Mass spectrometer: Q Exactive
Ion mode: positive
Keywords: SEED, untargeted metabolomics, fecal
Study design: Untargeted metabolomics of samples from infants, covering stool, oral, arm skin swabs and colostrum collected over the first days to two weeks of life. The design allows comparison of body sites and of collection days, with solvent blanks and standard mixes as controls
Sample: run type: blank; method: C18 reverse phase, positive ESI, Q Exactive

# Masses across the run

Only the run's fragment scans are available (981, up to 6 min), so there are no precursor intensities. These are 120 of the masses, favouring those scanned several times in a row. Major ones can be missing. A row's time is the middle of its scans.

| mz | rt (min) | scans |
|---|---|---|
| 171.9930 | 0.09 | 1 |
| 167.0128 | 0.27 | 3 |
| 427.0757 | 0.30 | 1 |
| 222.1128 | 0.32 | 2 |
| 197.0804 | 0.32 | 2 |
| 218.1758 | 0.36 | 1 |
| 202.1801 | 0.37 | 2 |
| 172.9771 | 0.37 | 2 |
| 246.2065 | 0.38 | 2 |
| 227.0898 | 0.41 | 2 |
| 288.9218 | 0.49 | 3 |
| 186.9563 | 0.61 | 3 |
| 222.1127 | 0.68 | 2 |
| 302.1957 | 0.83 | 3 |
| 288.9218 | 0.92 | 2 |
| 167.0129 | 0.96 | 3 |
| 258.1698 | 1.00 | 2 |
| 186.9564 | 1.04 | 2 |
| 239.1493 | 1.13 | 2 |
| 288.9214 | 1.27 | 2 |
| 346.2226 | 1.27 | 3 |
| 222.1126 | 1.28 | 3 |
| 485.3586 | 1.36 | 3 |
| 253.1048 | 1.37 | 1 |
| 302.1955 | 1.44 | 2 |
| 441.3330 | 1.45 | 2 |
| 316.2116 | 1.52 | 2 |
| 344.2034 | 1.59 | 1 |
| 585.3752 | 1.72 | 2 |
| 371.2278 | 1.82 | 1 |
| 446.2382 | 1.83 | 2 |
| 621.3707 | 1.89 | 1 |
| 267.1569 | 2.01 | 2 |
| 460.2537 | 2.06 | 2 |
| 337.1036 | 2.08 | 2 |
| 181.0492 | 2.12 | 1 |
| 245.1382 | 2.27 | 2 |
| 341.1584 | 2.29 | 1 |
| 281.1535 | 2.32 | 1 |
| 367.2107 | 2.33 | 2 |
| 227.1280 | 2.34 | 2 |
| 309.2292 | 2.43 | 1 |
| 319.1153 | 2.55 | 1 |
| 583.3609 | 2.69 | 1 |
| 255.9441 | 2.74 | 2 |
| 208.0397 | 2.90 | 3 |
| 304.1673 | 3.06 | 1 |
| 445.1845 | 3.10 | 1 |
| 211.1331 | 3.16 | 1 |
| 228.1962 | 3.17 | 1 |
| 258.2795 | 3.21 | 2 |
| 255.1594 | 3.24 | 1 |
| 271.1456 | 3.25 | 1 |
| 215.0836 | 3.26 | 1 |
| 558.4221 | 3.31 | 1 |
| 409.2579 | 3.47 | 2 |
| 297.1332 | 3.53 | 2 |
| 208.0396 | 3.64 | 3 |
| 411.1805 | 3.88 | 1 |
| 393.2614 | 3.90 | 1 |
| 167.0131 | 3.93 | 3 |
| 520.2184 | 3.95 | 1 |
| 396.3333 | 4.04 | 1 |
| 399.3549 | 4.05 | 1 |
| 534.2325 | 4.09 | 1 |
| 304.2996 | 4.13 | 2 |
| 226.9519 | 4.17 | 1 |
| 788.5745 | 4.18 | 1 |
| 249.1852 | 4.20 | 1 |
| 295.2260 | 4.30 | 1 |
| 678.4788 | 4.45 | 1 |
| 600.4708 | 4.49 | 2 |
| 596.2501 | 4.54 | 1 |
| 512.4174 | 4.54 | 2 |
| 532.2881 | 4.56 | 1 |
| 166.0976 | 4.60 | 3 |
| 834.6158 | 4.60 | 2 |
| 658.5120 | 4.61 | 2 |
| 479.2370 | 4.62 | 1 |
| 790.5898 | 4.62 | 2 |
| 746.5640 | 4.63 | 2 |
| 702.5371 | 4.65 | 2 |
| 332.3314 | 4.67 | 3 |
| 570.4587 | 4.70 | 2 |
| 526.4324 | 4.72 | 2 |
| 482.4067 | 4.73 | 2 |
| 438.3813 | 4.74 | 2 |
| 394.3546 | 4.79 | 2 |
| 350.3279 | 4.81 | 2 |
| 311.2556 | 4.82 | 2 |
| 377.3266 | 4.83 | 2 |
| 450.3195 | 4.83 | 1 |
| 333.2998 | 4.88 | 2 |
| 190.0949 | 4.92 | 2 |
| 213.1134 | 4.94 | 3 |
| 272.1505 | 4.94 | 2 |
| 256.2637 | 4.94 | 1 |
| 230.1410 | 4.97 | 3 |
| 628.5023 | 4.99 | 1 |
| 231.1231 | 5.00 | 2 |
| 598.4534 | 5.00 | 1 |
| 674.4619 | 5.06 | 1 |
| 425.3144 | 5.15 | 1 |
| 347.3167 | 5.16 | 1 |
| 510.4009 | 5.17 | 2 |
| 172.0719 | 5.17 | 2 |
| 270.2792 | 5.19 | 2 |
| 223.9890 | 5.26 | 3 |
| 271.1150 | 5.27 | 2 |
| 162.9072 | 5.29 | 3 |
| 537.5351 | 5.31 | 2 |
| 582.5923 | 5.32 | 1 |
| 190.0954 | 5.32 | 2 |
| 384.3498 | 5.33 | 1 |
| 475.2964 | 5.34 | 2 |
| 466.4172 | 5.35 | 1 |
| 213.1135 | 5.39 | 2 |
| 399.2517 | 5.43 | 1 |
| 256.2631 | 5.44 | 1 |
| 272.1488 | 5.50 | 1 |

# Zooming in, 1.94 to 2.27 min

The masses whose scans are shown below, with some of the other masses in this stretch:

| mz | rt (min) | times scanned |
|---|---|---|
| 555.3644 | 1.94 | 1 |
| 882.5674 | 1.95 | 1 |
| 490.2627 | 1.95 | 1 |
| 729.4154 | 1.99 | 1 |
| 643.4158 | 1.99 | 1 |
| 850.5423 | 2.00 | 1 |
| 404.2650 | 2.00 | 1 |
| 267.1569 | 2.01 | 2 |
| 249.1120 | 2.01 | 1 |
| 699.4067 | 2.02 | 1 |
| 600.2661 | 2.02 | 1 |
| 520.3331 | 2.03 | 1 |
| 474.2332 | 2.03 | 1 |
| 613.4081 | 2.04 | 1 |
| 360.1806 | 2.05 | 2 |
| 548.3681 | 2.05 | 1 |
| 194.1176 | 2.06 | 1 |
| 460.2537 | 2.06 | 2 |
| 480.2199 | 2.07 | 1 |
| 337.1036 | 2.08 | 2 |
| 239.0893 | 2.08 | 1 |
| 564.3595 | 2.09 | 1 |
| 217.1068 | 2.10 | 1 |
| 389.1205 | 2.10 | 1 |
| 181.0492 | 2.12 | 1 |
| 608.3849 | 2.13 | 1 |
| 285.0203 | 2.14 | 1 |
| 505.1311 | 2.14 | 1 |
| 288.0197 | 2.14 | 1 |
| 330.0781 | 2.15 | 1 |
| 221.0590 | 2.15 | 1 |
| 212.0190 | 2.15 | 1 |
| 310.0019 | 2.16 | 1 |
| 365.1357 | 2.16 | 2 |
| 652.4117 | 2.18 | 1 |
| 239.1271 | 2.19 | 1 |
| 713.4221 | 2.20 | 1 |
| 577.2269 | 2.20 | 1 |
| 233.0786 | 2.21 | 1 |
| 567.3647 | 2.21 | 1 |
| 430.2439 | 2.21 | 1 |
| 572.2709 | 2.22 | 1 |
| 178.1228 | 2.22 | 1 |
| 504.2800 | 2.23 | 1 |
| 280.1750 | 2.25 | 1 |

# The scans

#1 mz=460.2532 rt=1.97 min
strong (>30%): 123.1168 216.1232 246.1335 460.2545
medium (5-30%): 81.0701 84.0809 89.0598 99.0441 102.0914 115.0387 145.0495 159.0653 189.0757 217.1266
Best ion formula, uncertain: C22H38NO9+. Estimated probability 0.87.
Peaks:
  460.2545 C22H38NO9+ (precursor)
  246.1335 C11H20NO5+
  216.1232 C10H18NO4+
  189.0757 C8H13O5+
  159.0653 C7H11O4+
  145.0495 C6H9O4+
  123.1168 C9H15+
  115.0387 C5H7O3+
  102.0914 C5H12NO+
  99.0441 C5H7O2+
  89.0598 C4H9O2+
  84.0809 C5H10N+
  81.0701 C6H9+

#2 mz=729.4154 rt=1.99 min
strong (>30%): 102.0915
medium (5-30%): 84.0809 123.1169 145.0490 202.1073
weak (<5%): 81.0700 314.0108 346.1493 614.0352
By mass alone: 123.1169 C9H15+, 84.0809 C5H10N+. No formula scored well. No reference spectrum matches.

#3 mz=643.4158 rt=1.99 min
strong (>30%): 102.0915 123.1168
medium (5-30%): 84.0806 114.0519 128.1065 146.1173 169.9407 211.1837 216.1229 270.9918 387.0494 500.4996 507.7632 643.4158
By mass alone: 123.1168 C9H15+, 84.0806 C5H10N+. Commonly read as 84.0806 (lysine or pipecolate immonium), though other structures fit. No formula scored well. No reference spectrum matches.

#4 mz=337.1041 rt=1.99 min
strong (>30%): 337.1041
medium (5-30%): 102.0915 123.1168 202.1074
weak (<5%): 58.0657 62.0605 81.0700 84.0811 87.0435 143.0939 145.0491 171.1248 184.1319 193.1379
By mass alone: 123.1168 C9H15+, 87.0435 C4H7O2+, 84.0811 C5H10N+, 81.0700 C6H9+, 62.0605 C2H8NO+, 58.0657 C3H8N+. Commonly read as 84.0811 (lysine or pipecolate immonium), though other structures fit. Ranked ion formulas (unconfirmed): C15H17N2O7+, score 0.28. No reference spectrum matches.

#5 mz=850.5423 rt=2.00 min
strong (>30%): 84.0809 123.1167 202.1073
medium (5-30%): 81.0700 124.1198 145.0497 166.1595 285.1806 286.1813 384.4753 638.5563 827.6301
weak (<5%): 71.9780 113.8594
By mass alone: 166.1595 C11H20N+, 123.1167 C9H15+, 84.0809 C5H10N+, 81.0700 C6H9+. Commonly read as 84.0809 (lysine or pipecolate immonium), though other structures fit. No formula scored well. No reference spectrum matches.

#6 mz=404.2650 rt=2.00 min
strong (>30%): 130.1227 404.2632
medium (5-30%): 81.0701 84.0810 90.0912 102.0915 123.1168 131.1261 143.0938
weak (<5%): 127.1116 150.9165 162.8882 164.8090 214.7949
Best ion formula, uncertain: C20H38NO7+. Estimated probability 0.61.
Peaks:
  404.2632 C20H38NO7+ (precursor)
  130.1227 C7H16NO+
  123.1168 C9H15+
  102.0915 C5H12NO+
  90.0912 C4H12NO+
  84.0810 C5H10N+
  81.0701 C6H9+

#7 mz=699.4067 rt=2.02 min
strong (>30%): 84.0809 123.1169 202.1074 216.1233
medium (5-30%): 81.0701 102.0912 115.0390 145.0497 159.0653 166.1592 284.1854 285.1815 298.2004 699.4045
By mass alone: 166.1592 C11H20N+, 123.1169 C9H15+, 115.0390 C5H7O3+, 84.0809 C5H10N+, 81.0701 C6H9+. Commonly read as 84.0809 (lysine or pipecolate immonium), though other structures fit. No formula scored well. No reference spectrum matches.

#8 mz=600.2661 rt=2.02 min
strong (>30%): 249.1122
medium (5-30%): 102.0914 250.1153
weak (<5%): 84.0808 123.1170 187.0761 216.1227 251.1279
[M+NH4]+ of C28H38O13; a weak lead is Lyoniresinol 9'-glucoside, COc1cc(C2c3c(cc(OC)c(O)c3OC)CC(CO)C2COC2OC(CO)C(O)C(O)C2O)cc(OC)c1O or something close to it. Estimated probability 0.55.
Peaks:
  249.1122 C14H17O4+
  216.1227 C10H18NO4+

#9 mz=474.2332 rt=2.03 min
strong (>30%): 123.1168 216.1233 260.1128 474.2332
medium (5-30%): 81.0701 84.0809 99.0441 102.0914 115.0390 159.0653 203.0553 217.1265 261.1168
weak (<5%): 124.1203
Best ion formula, uncertain: C22H36NO10+. Estimated probability 0.70.
Peaks:
  474.2332 C22H36NO10+ (precursor)
  260.1128 C11H18NO6+
  216.1233 C10H18NO4+
  203.0553 C8H11O6+
  159.0653 C7H11O4+
  123.1168 C9H15+
  115.0390 C5H7O3+
  102.0914 C5H12NO+
  99.0441 C5H7O2+
  84.0809 C5H10N+
  81.0701 C6H9+

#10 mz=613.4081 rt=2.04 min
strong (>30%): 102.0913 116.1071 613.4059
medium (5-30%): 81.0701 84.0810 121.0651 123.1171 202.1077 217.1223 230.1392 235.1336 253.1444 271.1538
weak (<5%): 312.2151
By mass alone: 123.1171 C9H15+, 84.0810 C5H10N+, 81.0701 C6H9+. Commonly read as 84.0810 (lysine or pipecolate immonium), though other structures fit. No formula scored well. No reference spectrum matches.

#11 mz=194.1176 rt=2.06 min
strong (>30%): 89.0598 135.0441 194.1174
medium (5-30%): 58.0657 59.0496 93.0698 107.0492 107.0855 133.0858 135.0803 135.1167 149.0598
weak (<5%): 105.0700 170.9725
The ion is C11H16NO2+. Estimated probability 1.00.
Peaks:
  194.1174 C11H16NO2+ (precursor)
  149.0598 C9H9O2+ (C2H7N lost)
  135.1167 C10H15+ (CHNO2 lost)
  135.0803 C9H11O+ (C2H5NO lost)
  135.0441 C8H7O2+ (C3H9N lost)
  107.0855 C8H11+ (C3H5NO2 lost)
  107.0492 C7H7O+ (C4H9NO lost)
  105.0700 C8H9+ (C3H7NO2 lost)
  93.0698 C7H9+
  59.0496 C3H7O+
  58.0657 C3H8N+
Chance of each structure for C11H16NO2 [M]+:
  (4-carboxyphenyl)methyl-trimethylazanium, C[N+](C)(C)Cc1ccc(C(=O)O)cc1, p=0.15
  not listed, p=0.85

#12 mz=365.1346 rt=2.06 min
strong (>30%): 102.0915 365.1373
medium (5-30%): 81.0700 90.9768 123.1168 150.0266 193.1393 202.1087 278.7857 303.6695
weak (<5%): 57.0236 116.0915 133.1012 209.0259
Best ion formula, uncertain: C20H22NaO5+. Another ion of the same compound would help confirm this.

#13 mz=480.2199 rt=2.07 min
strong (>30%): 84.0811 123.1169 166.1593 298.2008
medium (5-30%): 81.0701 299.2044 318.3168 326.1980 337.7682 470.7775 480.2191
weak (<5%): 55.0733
By mass alone: 166.1593 C11H20N+, 123.1169 C9H15+, 84.0811 C5H10N+, 81.0701 C6H9+. Commonly read as 84.0811 (lysine or pipecolate immonium), though other structures fit. No formula scored well. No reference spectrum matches.

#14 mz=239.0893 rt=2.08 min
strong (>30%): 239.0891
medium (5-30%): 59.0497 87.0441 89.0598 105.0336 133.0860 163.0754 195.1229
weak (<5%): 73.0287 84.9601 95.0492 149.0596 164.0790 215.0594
Tentatively Lactone G (AA-DEG), O=C1CCCCC(=O)OCCOCCO1 (C10H16O5, [M+Na]+). Another ion of the same compound would help confirm this. Estimated probability 0.58.
Peaks:
  239.0891 C10H16NaO5+ (precursor)
  163.0754 C10H11O2+
  149.0596 C9H9O2+
  133.0860 C6H13O3+
  105.0336 C7H5O+
  95.0492 C6H7O+
  89.0598 C4H9O2+
  87.0441 C4H7O2+
  73.0287 C3H5O2+
  59.0497 C3H7O+

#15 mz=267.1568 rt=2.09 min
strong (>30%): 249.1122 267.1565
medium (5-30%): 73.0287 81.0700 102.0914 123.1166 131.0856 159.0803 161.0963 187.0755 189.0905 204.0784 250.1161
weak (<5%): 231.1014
Best ion formula, uncertain: C13H24NaO4+. A better scan would help confirm this.

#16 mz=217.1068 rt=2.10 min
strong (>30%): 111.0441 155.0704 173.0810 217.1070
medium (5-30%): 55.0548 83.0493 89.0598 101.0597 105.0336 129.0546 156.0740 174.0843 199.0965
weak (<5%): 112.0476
Elutes with scan 14, and the two masses fit one molecule, C10H16O5, as [M+Na]+ there and [M+H]+ here. Tentatively Lactone G (AA-DEG), O=C1CCCCC(=O)OCCOCCO1 (C10H16O5, [M+H]+). Estimated probability 0.63.
Peaks:
  217.1070 C10H17O5+ (precursor)
  199.0965 C10H15O4+ (H2O lost)
  173.0810 C8H13O4+ (C2H4O lost)
  155.0704 C8H11O3+ (C2H6O2 lost)
  129.0546 C6H9O3+ (C4H8O2 lost)
  111.0441 C6H7O2+
  105.0336 C7H5O+
  101.0597 C5H9O2+
  89.0598 C4H9O2+
  83.0493 C5H7O+
  55.0548 C4H7+
Chance of each structure for C10H16O5 [M+H]+:
  Lactone G (AA-DEG), O=C1CCCCC(=O)OCCOCCO1, p=0.63
  not listed, p=0.37

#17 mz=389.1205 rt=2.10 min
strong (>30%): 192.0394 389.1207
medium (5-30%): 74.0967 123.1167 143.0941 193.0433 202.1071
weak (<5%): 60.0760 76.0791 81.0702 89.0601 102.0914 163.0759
Best ion formula, uncertain: C18H22NaO8+. Estimated probability 0.51.
Peaks:
  389.1207 C18H22NaO8+ (precursor)
  192.0394 C8H9NaO4+•
  163.0759 C10H11O2+
  123.1167 C9H15+

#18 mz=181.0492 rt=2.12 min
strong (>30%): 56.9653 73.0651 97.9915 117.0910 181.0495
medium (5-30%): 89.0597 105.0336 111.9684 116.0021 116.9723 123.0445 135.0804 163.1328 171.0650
The ion is C9H9O4+. Possibly formed in the source. Much of the strong signal is not assigned to this ion.

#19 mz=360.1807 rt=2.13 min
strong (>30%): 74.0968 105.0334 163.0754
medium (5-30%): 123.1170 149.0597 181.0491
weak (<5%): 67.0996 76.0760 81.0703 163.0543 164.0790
The ion is C20H26NO5+. Estimated probability 1.00. Likely class: Benzene and substituted derivatives.
Peaks:
  181.0491 C9H9O4+
  163.0754 C10H11O2+
  149.0597 C9H9O2+
  123.1170 C9H15+
  105.0334 C7H5O+

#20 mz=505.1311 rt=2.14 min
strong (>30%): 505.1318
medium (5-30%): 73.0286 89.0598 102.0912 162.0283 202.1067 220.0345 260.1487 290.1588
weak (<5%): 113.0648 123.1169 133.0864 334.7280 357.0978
By mass alone: 123.1169 C9H15+, 89.0598 C4H9O2+, 73.0286 C3H5O2+. Commonly read as 89.0598 (polyethylene glycol unit), though other structures fit. No formula scored well. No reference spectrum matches.

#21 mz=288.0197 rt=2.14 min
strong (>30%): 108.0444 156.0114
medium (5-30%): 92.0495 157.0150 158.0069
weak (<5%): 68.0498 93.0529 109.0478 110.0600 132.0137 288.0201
Tentatively Cc1onc(NS(=O)(=O)c2ccc(N)cc2)c1Cl (C10H10ClN3O3S, [M+H]+). Estimated probability 0.67.
Peaks:
  288.0201 C10H11ClN3O3S+ (precursor)
  156.0114 C6H6NO2S+
  108.0444 C6H6NO+
  92.0495 C6H6N+
Chance of each structure for C10H10ClN3O3S [M+H]+:
  Cc1onc(NS(=O)(=O)c2ccc(N)cc2)c1Cl, p=0.67
  not listed, p=0.33

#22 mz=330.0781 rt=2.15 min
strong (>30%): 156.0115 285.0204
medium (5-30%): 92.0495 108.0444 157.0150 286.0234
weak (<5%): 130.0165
Mass differences fit C2H7N to 285.0204. By mass alone: 92.0495 C6H6N+. Ranked ion formulas (unconfirmed): C14H18Cl2N3O2+, score 0.15; C17H16NO4S+, score 0.10. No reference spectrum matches.

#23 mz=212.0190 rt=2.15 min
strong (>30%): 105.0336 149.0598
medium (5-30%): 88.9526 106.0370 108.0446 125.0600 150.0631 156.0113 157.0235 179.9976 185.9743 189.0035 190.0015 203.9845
No formula scored well. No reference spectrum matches.

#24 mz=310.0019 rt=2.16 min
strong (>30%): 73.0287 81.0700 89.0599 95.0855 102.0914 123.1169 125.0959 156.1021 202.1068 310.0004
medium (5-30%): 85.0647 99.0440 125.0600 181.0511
Elutes with scan 21, and the two masses fit one molecule, C10H10ClN3O3S, as [M+H]+ there and [M+Na]+ here. That would make the ion C10H10ClN3NaO3S+.

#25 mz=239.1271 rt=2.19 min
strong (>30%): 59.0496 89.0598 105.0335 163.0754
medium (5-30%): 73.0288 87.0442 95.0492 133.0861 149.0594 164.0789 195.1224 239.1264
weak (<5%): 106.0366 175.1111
Ion C13H19O4+, likely [M+H]+ of C13H18O4; structure open. Estimated probability 0.94.
Peaks:
  239.1264 C13H19O4+ (precursor)
  163.0754 C10H11O2+ (C3H8O2 lost)
  149.0594 C9H9O2+ (C4H10O2 lost)
  133.0861 C6H13O3+
  105.0335 C7H5O+
  95.0492 C6H7O+
  89.0598 C4H9O2+
  87.0442 C4H7O2+
  73.0288 C3H5O2+
  59.0496 C3H7O+
Chance of each structure for C13H18O4 [M+H]+:
  2-[2-(2-methoxyethoxy)ethoxy]-1-phenylethanone, COCCOCCOCC(=O)c1ccccc1, p=0.14
  1-(2-hydroxypropoxy)propan-2-yl benzoate, CC(O)COCC(C)OC(=O)c1ccccc1, p=0.09
  not listed, p=0.77

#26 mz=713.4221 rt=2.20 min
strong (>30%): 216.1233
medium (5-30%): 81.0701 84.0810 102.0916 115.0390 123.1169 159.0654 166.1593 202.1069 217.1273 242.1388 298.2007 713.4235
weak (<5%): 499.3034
Best ion formula, uncertain: C36H61N2O12+. Estimated probability 0.67.
Peaks:
  713.4235 C36H61N2O12+ (precursor)
  499.3034 C25H43N2O8+
  298.2007 C16H28NO4+
  242.1388 C12H20NO4+
  216.1233 C10H18NO4+
  202.1069 C9H16NO4+
  166.1593 C11H20N+
  159.0654 C7H11O4+
  123.1169 C9H15+
  115.0390 C5H7O3+
  102.0916 C5H12NO+
  84.0810 C5H10N+
  81.0701 C6H9+

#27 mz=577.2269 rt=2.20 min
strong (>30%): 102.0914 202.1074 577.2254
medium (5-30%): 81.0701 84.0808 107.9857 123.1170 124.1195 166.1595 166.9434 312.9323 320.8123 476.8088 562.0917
By mass alone: 166.1595 C11H20N+, 123.1170 C9H15+, 84.0808 C5H10N+, 81.0701 C6H9+. Commonly read as 84.0808 (lysine or pipecolate immonium), though other structures fit. No formula scored well. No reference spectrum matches.

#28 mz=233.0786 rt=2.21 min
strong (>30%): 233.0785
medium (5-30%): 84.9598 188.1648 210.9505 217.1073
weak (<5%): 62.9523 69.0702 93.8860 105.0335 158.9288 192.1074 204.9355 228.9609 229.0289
The ion is C11H14NaO4+. Another ion of the same compound would help confirm this.

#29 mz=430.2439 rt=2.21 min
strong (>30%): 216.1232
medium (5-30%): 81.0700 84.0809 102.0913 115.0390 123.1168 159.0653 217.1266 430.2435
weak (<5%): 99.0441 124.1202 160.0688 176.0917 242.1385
[M+H]+ of C21H35NO8, probably COC(=O)CCC(=O)OCCN1C(C)(C)CC(OC(=O)CCC(=O)OC)CC1(C)C. Estimated probability 0.78. Likely class: Carboxylic acids and derivatives.
Peaks:
  430.2435 C21H36NO8+ (precursor)
  216.1232 C10H18NO4+
  176.0917 C7H14NO4+
  159.0653 C7H11O4+
  123.1168 C9H15+
  115.0390 C5H7O3+
  102.0913 C5H12NO+
  99.0441 C5H7O2+
  84.0809 C5H10N+ tetrahydropyridinium (piperidine type)
  81.0700 C6H9+
Chance of each structure for C21H35NO8 [M+H]+:
  COC(=O)CCC(=O)OCCN1C(C)(C)CC(OC(=O)CCC(=O)OC)CC1(C)C, p=0.78
  not listed, p=0.22

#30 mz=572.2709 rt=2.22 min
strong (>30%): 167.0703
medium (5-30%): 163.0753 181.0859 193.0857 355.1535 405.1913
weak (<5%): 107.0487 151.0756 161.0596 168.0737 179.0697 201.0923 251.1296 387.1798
[M+NH4]+ of C27H38O12; a weak lead is Ssioriside, COc1cc(CC(CO)C(COC2OCC(O)C(O)C2O)Cc2cc(OC)c(O)c(OC)c2)cc(OC)c1O or something close to it. Estimated probability 0.69.
Peaks:
  405.1913 C22H29O7+
  193.0857 C11H13O3+
  181.0859 C10H13O3+
  167.0703 C9H11O3+
  163.0753 C10H11O2+
  151.0756 C9H11O2+

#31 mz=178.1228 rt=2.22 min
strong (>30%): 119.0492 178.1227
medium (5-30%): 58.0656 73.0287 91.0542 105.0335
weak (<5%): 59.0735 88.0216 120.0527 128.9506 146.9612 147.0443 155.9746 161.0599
[M]+ of C11H16NO, probably trimethyl(phenacyl)azanium, C[N+](C)(C)CC(=O)c1ccccc1. Estimated probability 0.77.
Peaks:
  178.1227 C11H16NO+ (precursor)
  119.0492 C8H7O+ (C3H9N lost)
  105.0335 C7H5O+ benzoyl
  91.0542 C7H7+ (C4H9NO lost)
  58.0656 C3H8N+ dimethyliminium
Chance of each structure for C11H16NO [M]+:
  trimethyl(phenacyl)azanium, C[N+](C)(C)CC(=O)c1ccccc1, p=0.77
  not listed, p=0.23

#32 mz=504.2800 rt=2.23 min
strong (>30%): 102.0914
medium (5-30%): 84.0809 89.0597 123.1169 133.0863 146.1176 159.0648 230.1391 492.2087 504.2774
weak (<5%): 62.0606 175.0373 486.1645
Ranked ion formulas (unconfirmed): C24H42NO10+, score 0.58. Under C24H42NO10+: assigned ions: 230.1391 C11H20NO4+, 159.0648 C7H11O4+, 133.0863 C6H13O3+, 123.1169 C9H15+, 89.0597 C4H9O2+. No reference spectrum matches.

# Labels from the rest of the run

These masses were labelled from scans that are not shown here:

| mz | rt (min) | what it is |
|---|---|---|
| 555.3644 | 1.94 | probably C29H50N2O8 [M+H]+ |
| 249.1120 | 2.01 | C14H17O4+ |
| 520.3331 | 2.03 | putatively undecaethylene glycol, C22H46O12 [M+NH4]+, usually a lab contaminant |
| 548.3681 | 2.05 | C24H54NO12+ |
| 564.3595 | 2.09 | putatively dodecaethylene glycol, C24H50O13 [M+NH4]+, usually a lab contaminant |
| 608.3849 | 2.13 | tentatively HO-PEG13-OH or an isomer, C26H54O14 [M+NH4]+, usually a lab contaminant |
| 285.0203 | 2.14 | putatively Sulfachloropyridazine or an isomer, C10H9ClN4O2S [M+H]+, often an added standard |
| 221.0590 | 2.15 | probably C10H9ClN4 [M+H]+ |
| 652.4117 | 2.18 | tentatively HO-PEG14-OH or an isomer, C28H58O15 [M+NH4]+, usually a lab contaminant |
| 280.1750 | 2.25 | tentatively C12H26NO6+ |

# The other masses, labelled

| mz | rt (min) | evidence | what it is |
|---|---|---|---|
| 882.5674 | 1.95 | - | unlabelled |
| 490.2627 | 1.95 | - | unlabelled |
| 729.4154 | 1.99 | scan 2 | unlabelled |
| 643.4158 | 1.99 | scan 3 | unlabelled |
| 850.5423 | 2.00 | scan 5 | unlabelled |
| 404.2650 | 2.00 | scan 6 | tentatively C20H38NO7+ |
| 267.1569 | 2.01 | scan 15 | tentatively C13H24NaO4+ |
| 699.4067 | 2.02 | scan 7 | unlabelled |
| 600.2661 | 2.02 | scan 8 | tentatively Lyoniresinol 9'-glucoside or an isomer, C28H38O13 [M+NH4]+ |
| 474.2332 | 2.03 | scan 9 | tentatively C22H36NO10+ |
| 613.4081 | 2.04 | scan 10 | unlabelled |
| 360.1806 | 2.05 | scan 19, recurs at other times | C20H26NO5+ (perhaps background, or a peak's tail) |
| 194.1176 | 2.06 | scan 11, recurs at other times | C11H16NO2+ (perhaps background, or a peak's tail) |
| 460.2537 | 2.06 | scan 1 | tentatively C22H38NO9+ |
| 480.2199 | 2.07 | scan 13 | unlabelled |
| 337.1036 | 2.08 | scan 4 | unlabelled |
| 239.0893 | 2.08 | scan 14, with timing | probably [M+Na]+ of the molecule that gives 217.1068 (tentatively Lactone G (AA-DEG)), usually a lab contaminant |
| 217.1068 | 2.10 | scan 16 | tentatively Lactone G (AA-DEG), C10H16O5 [M+H]+, usually a lab contaminant |
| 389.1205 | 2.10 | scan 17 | tentatively C18H22NaO8+ |
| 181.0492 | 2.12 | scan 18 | probably C9H9O4+ (the spectrum may be mixed) |
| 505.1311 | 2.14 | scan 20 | unlabelled |
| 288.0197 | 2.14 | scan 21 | tentatively Cc1onc(NS(=O)(=O)c2ccc(N)cc2)c1Cl, C10H10ClN3O3S [M+H]+, often an added standard |
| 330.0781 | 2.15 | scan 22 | unlabelled |
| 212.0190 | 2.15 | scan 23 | unlabelled |
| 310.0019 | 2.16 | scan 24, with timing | probably [M+Na]+ of the molecule that gives 288.0197 (tentatively Cc1onc(NS(=O)(=O)c2ccc(N)cc2)c1Cl), often an added standard |
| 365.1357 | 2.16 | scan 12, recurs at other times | tentatively C20H22NaO5+ (perhaps background, or a peak's tail) |
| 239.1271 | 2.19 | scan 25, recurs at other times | probably C13H18O4 [M+H]+ (perhaps background, or a peak's tail) |
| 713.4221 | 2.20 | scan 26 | tentatively C36H61N2O12+ |
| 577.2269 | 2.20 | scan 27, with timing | probably [M+Na]+ of the molecule that gives 572.2709 (tentatively Ssioriside or an isomer) |
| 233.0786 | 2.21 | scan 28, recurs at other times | probably C11H14NaO4+ (perhaps background, or a peak's tail) |
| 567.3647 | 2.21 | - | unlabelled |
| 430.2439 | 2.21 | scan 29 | likely COC(=O)CCC(=O)OCCN1C(C)(C)CC(OC(=O)CCC(=O)OC)CC1(C)C, C21H35NO8 [M+H]+, usually a lab contaminant |
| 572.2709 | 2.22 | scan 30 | tentatively Ssioriside or an isomer, C27H38O12 [M+NH4]+ |
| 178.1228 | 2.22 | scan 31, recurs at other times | likely trimethyl(phenacyl)azanium, C11H16NO [M]+ (perhaps background, or a peak's tail) |
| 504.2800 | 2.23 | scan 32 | unlabelled |

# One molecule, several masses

- At 2.10 min, 2 masses probably come from one molecule, tentatively Lactone G (AA-DEG) (C10H16O5), usually a lab contaminant: 217.1068 [M+H]+ and 239.0893 [M+Na]+.
- At 2.14 min, 2 masses probably come from one molecule, tentatively Cc1onc(NS(=O)(=O)c2ccc(N)cc2)c1Cl (C10H10ClN3O3S), often an added standard: 288.0197 [M+H]+ and 310.0019 [M+Na]+.
- At 2.22 min, 2 masses probably come from one molecule, tentatively Ssioriside or an isomer (C27H38O12): 572.2709 [M+NH4]+ and 577.2269 [M+Na]+.